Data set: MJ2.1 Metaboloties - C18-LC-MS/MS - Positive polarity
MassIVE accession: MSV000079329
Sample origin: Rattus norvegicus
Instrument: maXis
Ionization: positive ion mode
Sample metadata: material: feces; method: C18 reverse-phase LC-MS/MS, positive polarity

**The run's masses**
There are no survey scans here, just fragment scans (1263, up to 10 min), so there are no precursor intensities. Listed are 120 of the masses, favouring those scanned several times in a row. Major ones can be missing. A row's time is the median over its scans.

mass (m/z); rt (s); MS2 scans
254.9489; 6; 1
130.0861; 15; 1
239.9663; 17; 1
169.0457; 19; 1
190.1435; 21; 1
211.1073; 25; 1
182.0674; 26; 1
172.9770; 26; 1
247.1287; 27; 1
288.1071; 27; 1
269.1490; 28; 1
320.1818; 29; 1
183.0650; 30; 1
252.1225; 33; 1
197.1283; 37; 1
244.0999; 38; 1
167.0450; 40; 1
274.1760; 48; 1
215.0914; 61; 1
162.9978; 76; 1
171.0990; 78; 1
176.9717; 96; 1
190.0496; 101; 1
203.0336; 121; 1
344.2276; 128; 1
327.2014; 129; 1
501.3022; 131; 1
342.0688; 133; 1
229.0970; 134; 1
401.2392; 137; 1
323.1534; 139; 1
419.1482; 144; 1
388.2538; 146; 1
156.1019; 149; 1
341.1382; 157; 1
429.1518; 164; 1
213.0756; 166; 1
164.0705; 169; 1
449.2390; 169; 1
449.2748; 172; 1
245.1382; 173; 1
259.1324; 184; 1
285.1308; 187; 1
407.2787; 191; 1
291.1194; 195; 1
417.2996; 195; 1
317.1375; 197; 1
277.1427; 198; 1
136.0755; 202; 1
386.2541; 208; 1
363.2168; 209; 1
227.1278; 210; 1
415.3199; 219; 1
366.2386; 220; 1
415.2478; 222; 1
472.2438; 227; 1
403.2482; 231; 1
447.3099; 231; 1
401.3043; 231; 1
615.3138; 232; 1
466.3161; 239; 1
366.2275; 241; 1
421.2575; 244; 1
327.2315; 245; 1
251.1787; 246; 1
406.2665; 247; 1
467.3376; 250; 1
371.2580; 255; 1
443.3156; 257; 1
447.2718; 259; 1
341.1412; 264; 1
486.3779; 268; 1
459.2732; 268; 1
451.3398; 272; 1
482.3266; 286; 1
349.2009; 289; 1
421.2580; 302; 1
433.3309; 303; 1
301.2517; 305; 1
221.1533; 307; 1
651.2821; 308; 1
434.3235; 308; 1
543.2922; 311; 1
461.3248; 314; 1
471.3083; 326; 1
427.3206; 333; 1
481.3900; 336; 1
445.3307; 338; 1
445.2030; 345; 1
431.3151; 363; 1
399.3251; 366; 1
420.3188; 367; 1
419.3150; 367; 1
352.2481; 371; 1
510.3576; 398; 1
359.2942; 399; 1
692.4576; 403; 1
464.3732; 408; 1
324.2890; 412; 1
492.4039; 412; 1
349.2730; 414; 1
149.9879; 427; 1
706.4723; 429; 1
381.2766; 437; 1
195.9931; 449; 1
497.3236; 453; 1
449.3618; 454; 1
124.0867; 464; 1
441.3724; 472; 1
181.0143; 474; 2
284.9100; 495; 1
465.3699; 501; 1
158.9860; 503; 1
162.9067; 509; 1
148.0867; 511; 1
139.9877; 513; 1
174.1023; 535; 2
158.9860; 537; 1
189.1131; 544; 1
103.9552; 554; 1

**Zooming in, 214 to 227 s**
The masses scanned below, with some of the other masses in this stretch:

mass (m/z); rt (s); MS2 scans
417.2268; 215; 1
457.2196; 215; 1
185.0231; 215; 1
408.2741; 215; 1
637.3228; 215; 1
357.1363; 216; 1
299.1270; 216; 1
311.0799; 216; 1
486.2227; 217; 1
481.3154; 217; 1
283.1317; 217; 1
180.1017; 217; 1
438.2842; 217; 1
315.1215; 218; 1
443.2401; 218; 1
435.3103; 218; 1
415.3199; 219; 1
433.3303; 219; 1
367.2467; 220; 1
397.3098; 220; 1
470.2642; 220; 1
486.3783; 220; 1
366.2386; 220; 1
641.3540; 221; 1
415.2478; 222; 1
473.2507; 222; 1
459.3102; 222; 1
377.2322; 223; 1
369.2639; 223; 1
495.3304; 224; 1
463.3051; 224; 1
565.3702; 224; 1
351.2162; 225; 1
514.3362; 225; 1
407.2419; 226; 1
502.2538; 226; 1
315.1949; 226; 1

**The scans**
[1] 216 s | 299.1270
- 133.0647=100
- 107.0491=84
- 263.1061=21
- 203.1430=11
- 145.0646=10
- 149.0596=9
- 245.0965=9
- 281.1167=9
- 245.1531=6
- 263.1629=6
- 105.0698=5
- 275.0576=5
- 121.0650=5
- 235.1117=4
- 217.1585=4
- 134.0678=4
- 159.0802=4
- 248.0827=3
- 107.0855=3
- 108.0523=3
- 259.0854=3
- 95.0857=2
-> Putatively Enterolactone (C18H18O4, [M+H]+): O=C1OCC(Cc2cccc(O)c2)C1Cc1cccc(O)c1.
Fragment ions: 105.0698: C8H9+; 107.0491: C7H7O+; 121.0650: C8H9O+; 133.0647: C9H9O+; 145.0646: C10H9O+; 149.0596: C9H9O2+; 159.0802: C11H11O+; 235.1117: C17H15O+; 245.0965: C18H13O+; 263.1061: C18H15O2+; 281.1167: C18H17O3+

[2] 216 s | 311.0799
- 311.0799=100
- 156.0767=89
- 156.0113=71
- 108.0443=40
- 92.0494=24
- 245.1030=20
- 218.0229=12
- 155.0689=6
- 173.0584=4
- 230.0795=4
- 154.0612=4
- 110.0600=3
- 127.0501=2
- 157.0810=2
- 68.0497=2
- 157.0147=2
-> [M+H]+, C12H14N4O4S, COc1cc(NS(=O)(=O)c2ccc(N)cc2)nc(OC)n1, Sulfadimethoxine [level 2] Alternative with the same formula: Sulfadoxine (COc1ncnc(NS(=O)(=O)c2ccc(N)cc2)c1OC).
Fragment ions: 92.0494: C6H6N+; 108.0443: C6H6NO+; 110.0600: C6H8NO+; 127.0501: C5H7N2O2+; 154.0612: C6H8N3O2+; 156.0113: C6H6NO2S+; 156.0767: C6H10N3O2+; 218.0229: C6H8N3O4S+; 245.1030: C12H13N4O2+; 311.0799: precursor

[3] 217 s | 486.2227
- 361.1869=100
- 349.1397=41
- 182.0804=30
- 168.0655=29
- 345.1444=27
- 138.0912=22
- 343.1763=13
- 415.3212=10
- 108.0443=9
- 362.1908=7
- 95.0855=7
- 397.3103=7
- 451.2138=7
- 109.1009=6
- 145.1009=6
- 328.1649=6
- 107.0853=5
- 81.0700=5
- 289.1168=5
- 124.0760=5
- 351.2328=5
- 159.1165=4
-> Fragments with one fitting formula: 168.0655 C8H10NO3+, 145.1009 C11H13+, 138.0912 C8H12NO+, 124.0760 C7H10NO+, 109.1009 C8H13+, 108.0443 C6H6NO+, 107.0853 C8H11+, 95.0855 C7H11+, 81.0700 C6H9+. Tentative formulas, best first: C25H32N3O7+ 0.34. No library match.

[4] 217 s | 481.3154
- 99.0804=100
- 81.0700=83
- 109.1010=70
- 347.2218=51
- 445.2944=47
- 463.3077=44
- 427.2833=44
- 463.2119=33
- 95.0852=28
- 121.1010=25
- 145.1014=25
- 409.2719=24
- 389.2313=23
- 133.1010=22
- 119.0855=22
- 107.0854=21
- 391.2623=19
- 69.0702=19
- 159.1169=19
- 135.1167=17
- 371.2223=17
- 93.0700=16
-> Ion formula C27H45O7+; adduct and structure open. Estimated probability 1.00.
Fragment ions: 69.0702: C5H9+; 81.0700: C6H9+; 93.0700: C7H9+; 95.0852: C7H11+; 99.0804: C6H11O+; 107.0854: C8H11+; 109.1010: C8H13+; 119.0855: C9H11+; 121.1010: C9H13+; 133.1010: C10H13+; 135.1167: C10H15+; 145.1014: C11H13+; 159.1169: C12H15+; 347.2218: C21H31O4+; 391.2623: C27H35O2+; 409.2719: C27H37O3+; 427.2833: C27H39O4+; 445.2944: C27H41O5+

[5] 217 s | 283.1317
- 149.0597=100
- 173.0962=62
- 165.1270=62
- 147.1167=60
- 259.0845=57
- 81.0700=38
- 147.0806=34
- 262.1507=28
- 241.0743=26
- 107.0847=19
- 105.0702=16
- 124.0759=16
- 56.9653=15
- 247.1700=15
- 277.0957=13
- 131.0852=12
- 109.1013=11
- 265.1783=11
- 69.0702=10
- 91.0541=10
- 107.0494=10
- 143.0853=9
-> Fragments with one fitting formula: 165.1270 C11H17O+, 147.1167 C11H15+, 143.0853 C11H11+, 131.0852 C10H11+, 124.0759 C7H10NO+, 109.1013 C8H13+, 107.0494 C7H7O+, 105.0702 C8H9+, 91.0541 C7H7+, 81.0700 C6H9+, 69.0702 C5H9+. Tentative formulas, best first: C18H19O3+ 0.16; C13H20ClN4O+ 0.15. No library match.

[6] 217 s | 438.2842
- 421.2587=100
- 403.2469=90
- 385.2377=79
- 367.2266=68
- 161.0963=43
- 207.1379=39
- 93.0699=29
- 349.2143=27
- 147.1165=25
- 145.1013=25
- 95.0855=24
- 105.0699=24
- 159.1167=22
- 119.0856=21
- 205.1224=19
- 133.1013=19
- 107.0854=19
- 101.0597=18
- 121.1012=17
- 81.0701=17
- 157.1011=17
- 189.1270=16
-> Ion formula C24H40NO6+; adduct and structure open. Estimated probability 1.00. Class: Steroids and steroid derivatives.
Fragment ions: 81.0701: C6H9+; 93.0699: C7H9+; 95.0855: C7H11+; 101.0597: C5H9O2+; 105.0699: C8H9+; 107.0854: C8H11+; 119.0856: C9H11+; 121.1012: C9H13+; 133.1013: C10H13+; 145.1013: C11H13+; 147.1165: C11H15+; 157.1011: C12H13+; 159.1167: C12H15+; 161.0963: C11H13O+; 189.1270: C13H17O+; 205.1224: C13H17O2+; 207.1379: C13H19O2+; 367.2266: C24H31O3+; 385.2377: C24H33O4+; 403.2469: C24H35O5+; 421.2587: C24H37O6+

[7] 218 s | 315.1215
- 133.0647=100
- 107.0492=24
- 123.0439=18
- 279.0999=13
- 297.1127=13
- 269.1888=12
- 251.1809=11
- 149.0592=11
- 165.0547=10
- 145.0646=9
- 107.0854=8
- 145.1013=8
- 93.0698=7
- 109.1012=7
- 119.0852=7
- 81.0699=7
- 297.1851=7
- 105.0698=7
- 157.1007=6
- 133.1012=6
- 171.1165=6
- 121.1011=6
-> C18H19O5+; most likely C18H18O5 as [M+H]+. No structure assigned. Estimated probability 0.91. Class: Furanoid lignans.
Fragment ions: 81.0699: C6H9+; 93.0698: C7H9+; 105.0698: C8H9+; 107.0492: C7H7O+; 107.0854: C8H11+; 109.1012: C8H13+; 119.0852: C9H11+; 121.1011: C9H13+; 123.0439: C7H7O2+; 133.0647: C9H9O+; 133.1012: C10H13+; 145.0646: C10H9O+; 145.1013: C11H13+; 149.0592: C9H9O2+; 157.1007: C12H13+; 165.0547: C9H9O3+; 171.1165: C13H15+; 297.1127: C18H17O4+
Possible structures for C18H18O5 [M+H]+ (probability): 5-Hydroxyenterolactone, O=C1OCC(Cc2cccc(O)c2)C1Cc1cc(O)cc(O)c1: 0.26; 4'-Hydroxyenterolactone, O=C1OCC(Cc2ccc(O)c(O)c2)C1Cc1cccc(O)c1: 0.10; 4-Hydroxyenterolactone, O=C1OCC(Cc2cccc(O)c2)C1Cc1ccc(O)c(O)c1: 0.08; 6'-Hydroxyenterolactone, O=C1OCC(Cc2cc(O)ccc2O)C1Cc1cccc(O)c1: 0.04; 6-Hydroxyenterolactone, O=C1OCC(Cc2cccc(O)c2)C1Cc1cc(O)ccc1O: 0.04; none of these: 0.48

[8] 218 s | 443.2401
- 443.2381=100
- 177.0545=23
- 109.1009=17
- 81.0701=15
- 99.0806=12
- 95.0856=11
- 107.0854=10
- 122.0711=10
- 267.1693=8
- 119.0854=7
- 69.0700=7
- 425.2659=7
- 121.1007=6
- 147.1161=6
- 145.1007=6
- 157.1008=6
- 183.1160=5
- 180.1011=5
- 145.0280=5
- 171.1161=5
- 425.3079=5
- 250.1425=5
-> C24H36NaO6+; most likely C24H36O6 as [M+Na]+. No structure assigned. Estimated probability 0.75.
Fragment ions: 69.0700: C5H9+; 81.0701: C6H9+; 95.0856: C7H11+; 99.0806: C6H11O+; 107.0854: C8H11+; 109.1009: C8H13+; 119.0854: C9H11+; 121.1007: C9H13+; 145.0280: C9H5O2+; 145.1007: C11H13+; 147.1161: C11H15+; 157.1008: C12H13+; 171.1161: C13H15+; 177.0545: C10H9O3+; 183.1160: C14H15+; 443.2381: precursor

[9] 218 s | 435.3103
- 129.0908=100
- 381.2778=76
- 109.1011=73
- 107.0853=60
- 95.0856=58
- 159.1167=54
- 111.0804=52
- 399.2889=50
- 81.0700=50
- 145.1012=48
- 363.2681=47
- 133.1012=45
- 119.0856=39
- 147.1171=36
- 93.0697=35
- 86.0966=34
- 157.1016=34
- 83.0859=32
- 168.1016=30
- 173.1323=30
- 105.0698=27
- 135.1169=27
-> Neutral losses: 2 H2O to 399.2889, 3 H2O to 381.2778. Fragments with one fitting formula: 173.1323 C13H17+, 159.1167 C12H15+, 157.1016 C12H13+, 147.1171 C11H15+, 145.1012 C11H13+, 135.1169 C10H15+, 133.1012 C10H13+, 129.0908 C7H13O2+, 119.0856 C9H11+, 111.0804 C7H11O+, 109.1011 C8H13+, 107.0853 C8H11+, 105.0698 C8H9+, 95.0856 C7H11+, 93.0697 C7H9+, 86.0966 C5H12N+, 83.0859 C6H11+, 81.0700 C6H9+. No confident formula. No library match.

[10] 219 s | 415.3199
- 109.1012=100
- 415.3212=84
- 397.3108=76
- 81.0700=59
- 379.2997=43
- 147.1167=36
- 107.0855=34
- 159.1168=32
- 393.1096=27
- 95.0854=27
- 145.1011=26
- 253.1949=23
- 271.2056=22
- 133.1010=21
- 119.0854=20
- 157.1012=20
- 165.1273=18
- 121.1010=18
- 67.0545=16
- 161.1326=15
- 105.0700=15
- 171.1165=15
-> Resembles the [M+H-H2O]+ spectrum of cholestan-6-oxo-3,5-diol (LMST01010126) (CC(C)CCCC(C)C1CCC2C3CC(=O)C4(O)CC(O)CCC4(C)C3CCC12C, m/z 401.3414); the precursor differs by +O -H2. That gives C27H43O3+. The formula is firmer than the structure.
Fragment ions: 67.0545: C5H7+; 81.0700: C6H9+; 95.0854: C7H11+; 105.0700: C8H9+; 107.0855: C8H11+; 109.1012: C8H13+; 119.0854: C9H11+; 121.1010: C9H13+; 133.1010: C10H13+; 145.1011: C11H13+; 147.1167: C11H15+; 157.1012: C12H13+; 159.1168: C12H15+; 161.1326: C12H17+; 171.1165: C13H15+; 253.1949: C19H25+; 379.2997: C27H39O+; 397.3108: C27H41O2+; 415.3212: precursor

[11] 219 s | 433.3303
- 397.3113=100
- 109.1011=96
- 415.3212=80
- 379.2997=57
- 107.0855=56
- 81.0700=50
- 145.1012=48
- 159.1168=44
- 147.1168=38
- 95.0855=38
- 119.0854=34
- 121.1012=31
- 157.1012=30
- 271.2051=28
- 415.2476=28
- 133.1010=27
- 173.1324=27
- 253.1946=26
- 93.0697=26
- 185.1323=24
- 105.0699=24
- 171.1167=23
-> Level 3: related to the [M+H]+ ion of cholestan-6-oxo-3,5-diol (LMST01010126), CC(C)CCCC(C)C1CCC2C3CC(=O)C4(O)CC(O)CCC4(C)C3CCC12C, with +O -H2 (+13.9793 Da). Likely C27H44O4, observed as [M+H]+. The scaffold is a hypothesis.
Fragment ions: 81.0700: C6H9+; 93.0697: C7H9+; 95.0855: C7H11+; 105.0699: C8H9+; 107.0855: C8H11+; 109.1011: C8H13+; 119.0854: C9H11+; 121.1012: C9H13+; 133.1010: C10H13+; 145.1012: C11H13+; 147.1168: C11H15+; 157.1012: C12H13+; 159.1168: C12H15+; 171.1167: C13H15+; 173.1324: C13H17+; 185.1323: C14H17+; 271.2051: C19H27O+; 379.2997: C27H39O+; 397.3113: C27H41O2+; 415.3212: C27H43O3+

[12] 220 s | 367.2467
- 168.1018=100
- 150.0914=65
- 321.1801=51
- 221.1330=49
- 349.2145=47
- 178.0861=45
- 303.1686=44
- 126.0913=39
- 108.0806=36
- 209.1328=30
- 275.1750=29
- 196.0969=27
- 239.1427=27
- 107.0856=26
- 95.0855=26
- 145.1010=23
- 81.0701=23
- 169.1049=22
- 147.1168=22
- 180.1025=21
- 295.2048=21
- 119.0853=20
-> Ion formula C21H35O5+; adduct and structure open. This scan alone may not settle the call. Some main peaks are unassigned, so the spectrum may be mixed.

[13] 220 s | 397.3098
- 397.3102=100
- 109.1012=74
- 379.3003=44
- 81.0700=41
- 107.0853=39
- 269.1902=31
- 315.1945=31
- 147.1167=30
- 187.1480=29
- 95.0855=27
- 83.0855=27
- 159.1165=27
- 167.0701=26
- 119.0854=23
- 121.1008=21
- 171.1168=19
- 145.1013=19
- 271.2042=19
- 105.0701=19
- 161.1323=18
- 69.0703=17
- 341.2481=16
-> Elutes with scan 11, and together they fit one molecule, C27H44O4, as [M+H]+ there and [M+H-2H2O]+ here. So this ion is probably C27H41O2+.
Fragment ions: 69.0703: C5H9+; 81.0700: C6H9+; 83.0855: C6H11+; 95.0855: C7H11+; 105.0701: C8H9+; 107.0853: C8H11+; 109.1012: C8H13+; 119.0854: C9H11+; 121.1008: C9H13+; 145.1013: C11H13+; 147.1167: C11H15+; 159.1165: C12H15+; 161.1323: C12H17+; 171.1168: C13H15+; 187.1480: C14H19+; 269.1902: C19H25O+; 341.2481: C23H33O2+; 379.3003: C27H39O+; 397.3102: precursor

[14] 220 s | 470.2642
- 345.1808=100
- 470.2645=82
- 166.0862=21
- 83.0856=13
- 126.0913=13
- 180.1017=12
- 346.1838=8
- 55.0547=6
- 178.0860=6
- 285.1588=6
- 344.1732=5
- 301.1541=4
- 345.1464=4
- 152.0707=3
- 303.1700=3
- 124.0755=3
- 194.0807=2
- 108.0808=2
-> Ion formula probably C26H36N3O5+. Possibly formed in the source. Estimated probability 0.82.
Fragment ions: 55.0547: C4H7+; 83.0856: C6H11+; 126.0913: C7H12NO+; 166.0862: C9H12NO2+; 178.0860: C10H12NO2+; 180.1017: C10H14NO2+; 285.1588: C17H21N2O2+; 301.1541: C17H21N2O3+; 345.1808: C19H25N2O4+; 470.2645: precursor

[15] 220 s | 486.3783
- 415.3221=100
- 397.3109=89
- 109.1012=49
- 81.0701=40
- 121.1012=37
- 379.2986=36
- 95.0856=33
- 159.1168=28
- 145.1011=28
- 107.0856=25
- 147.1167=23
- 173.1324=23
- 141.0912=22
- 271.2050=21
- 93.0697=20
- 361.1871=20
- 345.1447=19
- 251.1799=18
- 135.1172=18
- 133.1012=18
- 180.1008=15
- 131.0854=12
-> C27H52NO6+; most likely C27H48O6 as [M+NH4]+. No structure assigned. Estimated probability 0.93.
Fragment ions: 81.0701: C6H9+; 93.0697: C7H9+; 95.0856: C7H11+; 107.0856: C8H11+; 109.1012: C8H13+; 121.1012: C9H13+; 131.0854: C10H11+; 133.1012: C10H13+; 135.1172: C10H15+; 141.0912: C8H13O2+; 145.1011: C11H13+; 147.1167: C11H15+; 159.1168: C12H15+; 173.1324: C13H17+; 251.1799: C19H23+; 397.3109: C27H41O2+; 415.3221: C27H43O3+

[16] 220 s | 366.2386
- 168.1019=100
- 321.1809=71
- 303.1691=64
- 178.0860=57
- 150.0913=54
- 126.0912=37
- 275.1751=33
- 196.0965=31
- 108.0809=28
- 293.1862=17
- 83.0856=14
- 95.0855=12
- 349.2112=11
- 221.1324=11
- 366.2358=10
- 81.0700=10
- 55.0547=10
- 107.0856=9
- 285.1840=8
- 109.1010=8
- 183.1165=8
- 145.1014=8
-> Formula only (level 4): C19H31N3O4, [M+H]+.
Fragment ions: 55.0547: C4H7+; 81.0700: C6H9+; 83.0856: C6H11+; 95.0855: C7H11+; 107.0856: C8H11+; 108.0809: C7H10N+; 109.1010: C8H13+; 126.0912: C7H12NO+; 145.1014: C11H13+; 150.0913: C9H12NO+; 168.1019: C9H14NO2+; 178.0860: C10H12NO2+; 183.1165: C14H15+; 196.0965: C10H14NO3+; 221.1324: C17H17+; 275.1751: C16H23N2O2+; 293.1862: C16H25N2O3+; 303.1691: C17H23N2O3+; 321.1809: C17H25N2O4+; 349.2112: C19H29N2O4+; 366.2358: precursor

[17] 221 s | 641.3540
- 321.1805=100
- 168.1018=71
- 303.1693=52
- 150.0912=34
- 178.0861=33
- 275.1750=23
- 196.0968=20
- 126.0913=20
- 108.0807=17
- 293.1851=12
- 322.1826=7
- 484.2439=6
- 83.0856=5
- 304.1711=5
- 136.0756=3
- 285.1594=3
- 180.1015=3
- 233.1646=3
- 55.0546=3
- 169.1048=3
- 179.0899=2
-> Ion formula probably C34H49N4O8+. Another ion of the same compound would help confirm this. Estimated probability 0.89.
Fragment ions: 83.0856: C6H11+; 108.0807: C7H10N+; 126.0913: C7H12NO+; 150.0912: C9H12NO+; 168.1018: C9H14NO2+; 178.0861: C10H12NO2+; 196.0968: C10H14NO3+; 275.1750: C16H23N2O2+; 293.1851: C16H25N2O3+; 303.1693: C17H23N2O3+; 321.1805: C17H25N2O4+; 484.2439: C26H34N3O6+

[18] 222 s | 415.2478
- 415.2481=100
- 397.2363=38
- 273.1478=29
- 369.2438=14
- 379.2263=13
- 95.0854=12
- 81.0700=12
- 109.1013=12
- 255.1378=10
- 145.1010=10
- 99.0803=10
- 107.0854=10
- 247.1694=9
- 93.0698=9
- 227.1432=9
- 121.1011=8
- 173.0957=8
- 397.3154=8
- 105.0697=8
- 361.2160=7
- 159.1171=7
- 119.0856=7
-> Ion formula C25H35O5+; adduct and structure open. Estimated probability 0.98.
Fragment ions: 81.0700: C6H9+; 93.0698: C7H9+; 95.0854: C7H11+; 99.0803: C6H11O+; 105.0697: C8H9+; 107.0854: C8H11+; 109.1013: C8H13+; 119.0856: C9H11+; 121.1011: C9H13+; 145.1010: C11H13+; 159.1171: C12H15+; 173.0957: C12H13O+; 227.1432: C16H19O+; 247.1694: C16H23O2+; 255.1378: C17H19O2+; 273.1478: C17H21O3+; 361.2160: C25H29O2+; 369.2438: C24H33O3+; 379.2263: C25H31O3+; 397.2363: C25H33O4+; 415.2481: precursor

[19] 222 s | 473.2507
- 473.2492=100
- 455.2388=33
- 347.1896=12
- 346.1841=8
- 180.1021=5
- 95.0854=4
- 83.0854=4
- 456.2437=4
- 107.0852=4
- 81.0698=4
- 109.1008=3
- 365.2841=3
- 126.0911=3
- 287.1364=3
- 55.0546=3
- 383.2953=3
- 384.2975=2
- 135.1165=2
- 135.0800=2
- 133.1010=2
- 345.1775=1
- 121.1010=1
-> C25H38NaO7+; most likely C25H38O7 as [M+Na]+. No structure assigned. Estimated probability 0.92.
Fragment ions: 55.0546: C4H7+; 81.0698: C6H9+; 83.0854: C6H11+; 95.0854: C7H11+; 107.0852: C8H11+; 109.1008: C8H13+; 121.1010: C9H13+; 133.1010: C10H13+; 135.0800: C9H11O+; 135.1165: C10H15+; 455.2388: C25H36NaO6+; 473.2492: precursor

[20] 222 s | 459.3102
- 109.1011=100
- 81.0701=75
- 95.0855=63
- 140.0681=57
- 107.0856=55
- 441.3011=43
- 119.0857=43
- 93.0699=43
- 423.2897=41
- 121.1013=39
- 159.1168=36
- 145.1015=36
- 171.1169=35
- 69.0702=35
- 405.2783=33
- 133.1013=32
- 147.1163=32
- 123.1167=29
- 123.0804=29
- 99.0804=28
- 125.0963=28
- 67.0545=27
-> Ion formula C28H43O5+; adduct and structure open. Estimated probability 0.99.
Fragment ions: 67.0545: C5H7+; 69.0702: C5H9+; 81.0701: C6H9+; 93.0699: C7H9+; 95.0855: C7H11+; 99.0804: C6H11O+; 107.0856: C8H11+; 109.1011: C8H13+; 119.0857: C9H11+; 121.1013: C9H13+; 123.0804: C8H11O+; 123.1167: C9H15+; 125.0963: C8H13O+; 133.1013: C10H13+; 145.1015: C11H13+; 147.1163: C11H15+; 159.1168: C12H15+; 171.1169: C13H15+; 405.2783: C28H37O2+; 423.2897: C28H39O3+; 441.3011: C28H41O4+

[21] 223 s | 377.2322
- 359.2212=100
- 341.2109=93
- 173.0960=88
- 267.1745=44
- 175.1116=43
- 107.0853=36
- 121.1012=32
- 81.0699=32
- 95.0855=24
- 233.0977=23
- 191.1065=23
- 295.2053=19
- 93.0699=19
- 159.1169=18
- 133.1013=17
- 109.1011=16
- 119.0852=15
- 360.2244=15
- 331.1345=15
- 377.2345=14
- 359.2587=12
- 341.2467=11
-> Ion formula C22H33O5+; adduct and structure open. Estimated probability 1.00.
Fragment ions: 81.0699: C6H9+; 93.0699: C7H9+; 95.0855: C7H11+; 107.0853: C8H11+; 109.1011: C8H13+; 119.0852: C9H11+; 121.1012: C9H13+; 133.1013: C10H13+; 159.1169: C12H15+; 173.0960: C12H13O+; 175.1116: C12H15O+; 191.1065: C12H15O2+; 267.1745: C19H23O+; 295.2053: C21H27O+; 341.2109: C22H29O3+; 359.2212: C22H31O4+; 377.2345: precursor

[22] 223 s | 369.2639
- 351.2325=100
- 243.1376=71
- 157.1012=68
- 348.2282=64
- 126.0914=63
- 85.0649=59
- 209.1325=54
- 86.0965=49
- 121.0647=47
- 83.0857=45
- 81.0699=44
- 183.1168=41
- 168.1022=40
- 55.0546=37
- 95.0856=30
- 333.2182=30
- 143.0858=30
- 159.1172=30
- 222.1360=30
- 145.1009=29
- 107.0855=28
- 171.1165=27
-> Fragments with one fitting formula: 168.1022 C9H14NO2+, 159.1172 C12H15+, 157.1012 C12H13+, 145.1009 C11H13+, 143.0858 C11H11+, 126.0914 C7H12NO+, 121.0647 C8H9O+, 107.0855 C8H11+, 95.0856 C7H11+, 86.0965 C5H12N+, 85.0649 C5H9O+, 83.0857 C6H11+, 81.0699 C6H9+, 55.0546 C4H7+. No confident formula. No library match.

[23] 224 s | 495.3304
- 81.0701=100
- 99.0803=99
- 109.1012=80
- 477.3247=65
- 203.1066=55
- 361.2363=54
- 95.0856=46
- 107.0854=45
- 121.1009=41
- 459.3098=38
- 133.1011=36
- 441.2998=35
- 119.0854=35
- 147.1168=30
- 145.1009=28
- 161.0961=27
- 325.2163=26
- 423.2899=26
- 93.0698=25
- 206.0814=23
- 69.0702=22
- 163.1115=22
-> Ion formula C28H47O7+; adduct and structure open. Estimated probability 1.00.
Fragment ions: 69.0702: C5H9+; 81.0701: C6H9+; 93.0698: C7H9+; 95.0856: C7H11+; 99.0803: C6H11O+; 107.0854: C8H11+; 109.1012: C8H13+; 119.0854: C9H11+; 121.1009: C9H13+; 133.1011: C10H13+; 145.1009: C11H13+; 147.1168: C11H15+; 161.0961: C11H13O+; 163.1115: C11H15O+; 203.1066: C13H15O2+; 361.2363: C22H33O4+; 423.2899: C28H39O3+; 441.2998: C28H41O4+; 459.3098: C28H43O5+

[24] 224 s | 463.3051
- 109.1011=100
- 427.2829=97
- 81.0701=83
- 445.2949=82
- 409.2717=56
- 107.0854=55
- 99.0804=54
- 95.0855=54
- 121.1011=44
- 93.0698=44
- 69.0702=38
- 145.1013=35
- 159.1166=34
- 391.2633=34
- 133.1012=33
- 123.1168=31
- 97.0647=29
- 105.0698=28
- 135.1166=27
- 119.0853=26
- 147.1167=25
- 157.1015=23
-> Ion formula C27H43O6+; adduct and structure open. Estimated probability 1.00.
Fragment ions: 69.0702: C5H9+; 81.0701: C6H9+; 93.0698: C7H9+; 95.0855: C7H11+; 97.0647: C6H9O+; 99.0804: C6H11O+; 105.0698: C8H9+; 107.0854: C8H11+; 109.1011: C8H13+; 119.0853: C9H11+; 121.1011: C9H13+; 123.1168: C9H15+; 133.1012: C10H13+; 135.1166: C10H15+; 145.1013: C11H13+; 147.1167: C11H15+; 157.1015: C12H13+; 159.1166: C12H15+; 391.2633: C27H35O2+; 427.2829: C27H39O4+; 445.2949: C27H41O5+

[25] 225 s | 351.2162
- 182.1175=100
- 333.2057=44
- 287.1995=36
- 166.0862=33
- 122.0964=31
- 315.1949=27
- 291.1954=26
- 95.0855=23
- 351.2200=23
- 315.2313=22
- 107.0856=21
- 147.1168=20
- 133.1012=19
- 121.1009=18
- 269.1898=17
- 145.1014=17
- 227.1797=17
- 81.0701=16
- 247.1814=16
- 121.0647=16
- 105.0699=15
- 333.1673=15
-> C20H31O5+; most likely C20H30O5 as [M+H]+. No structure assigned. Estimated probability 0.76.
Fragment ions: 81.0701: C6H9+; 95.0855: C7H11+; 105.0699: C8H9+; 107.0856: C8H11+; 121.0647: C8H9O+; 121.1009: C9H13+; 133.1012: C10H13+; 145.1014: C11H13+; 147.1168: C11H15+; 227.1797: C17H23+; 269.1898: C19H25O+; 287.1995: C19H27O2+; 291.1954: C18H27O3+; 315.1949: C20H27O3+; 333.2057: C20H29O4+; 351.2200: precursor

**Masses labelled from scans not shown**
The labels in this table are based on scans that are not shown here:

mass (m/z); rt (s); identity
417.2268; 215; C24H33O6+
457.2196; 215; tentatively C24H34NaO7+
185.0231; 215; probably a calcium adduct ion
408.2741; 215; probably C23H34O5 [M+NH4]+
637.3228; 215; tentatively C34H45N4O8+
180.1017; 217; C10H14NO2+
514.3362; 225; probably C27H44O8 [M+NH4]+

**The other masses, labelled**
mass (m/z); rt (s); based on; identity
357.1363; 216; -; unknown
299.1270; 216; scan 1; putatively Enterolactone, C18H18O4 [M+H]+
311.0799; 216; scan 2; putatively Sulfadimethoxine or an isomer, C12H14N4O4S [M+H]+, often an added standard
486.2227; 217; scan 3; unknown
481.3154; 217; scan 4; C27H45O7+
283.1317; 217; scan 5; unknown
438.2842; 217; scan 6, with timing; probably [M+NH4]+ of the molecule that gives 443.2401 (C24H36O6)
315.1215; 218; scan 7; probably C18H18O5 [M+H]+
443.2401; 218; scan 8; probably C24H36O6 [M+Na]+
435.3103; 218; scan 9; unknown
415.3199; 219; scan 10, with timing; probably [M+H-H2O]+ of the molecule that gives 433.3303 (C27H44O4)
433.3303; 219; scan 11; probably C27H44O4 [M+H]+
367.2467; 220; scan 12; probably C21H35O5+ (the spectrum may be mixed)
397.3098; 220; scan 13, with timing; probably [M+H-2H2O]+ of the molecule that gives 433.3303 (C27H44O4)
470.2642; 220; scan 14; tentatively C26H36N3O5+
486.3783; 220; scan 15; probably C27H48O6 [M+NH4]+
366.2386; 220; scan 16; probably C19H31N3O4 [M+H]+
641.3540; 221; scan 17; tentatively C34H49N4O8+
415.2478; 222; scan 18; C25H35O5+
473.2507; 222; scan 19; probably C25H38O7 [M+Na]+
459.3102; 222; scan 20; C28H43O5+
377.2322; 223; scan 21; C22H33O5+
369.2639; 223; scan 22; unknown
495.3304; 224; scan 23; C28H47O7+
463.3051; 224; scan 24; C27H43O6+
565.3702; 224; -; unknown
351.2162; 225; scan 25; probably C20H30O5 [M+H]+
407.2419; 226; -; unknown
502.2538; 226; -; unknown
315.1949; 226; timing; probably [M+H-2H2O]+ of the molecule that gives 351.2162 (C20H30O5)

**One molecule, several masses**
- At 218 s, 2 masses probably come from one molecule, C24H36O6: 443.2401 [M+Na]+ and 438.2842 [M+NH4]+.
- At 219 s, 3 masses probably come from one molecule, C27H44O4: 433.3303 [M+H]+, 415.3199 [M+H-H2O]+ and 397.3098 [M+H-2H2O]+.
- At 225 s, 2 masses probably come from one molecule, C20H30O5: 351.2162 [M+H]+ and 315.1949 [M+H-2H2O]+.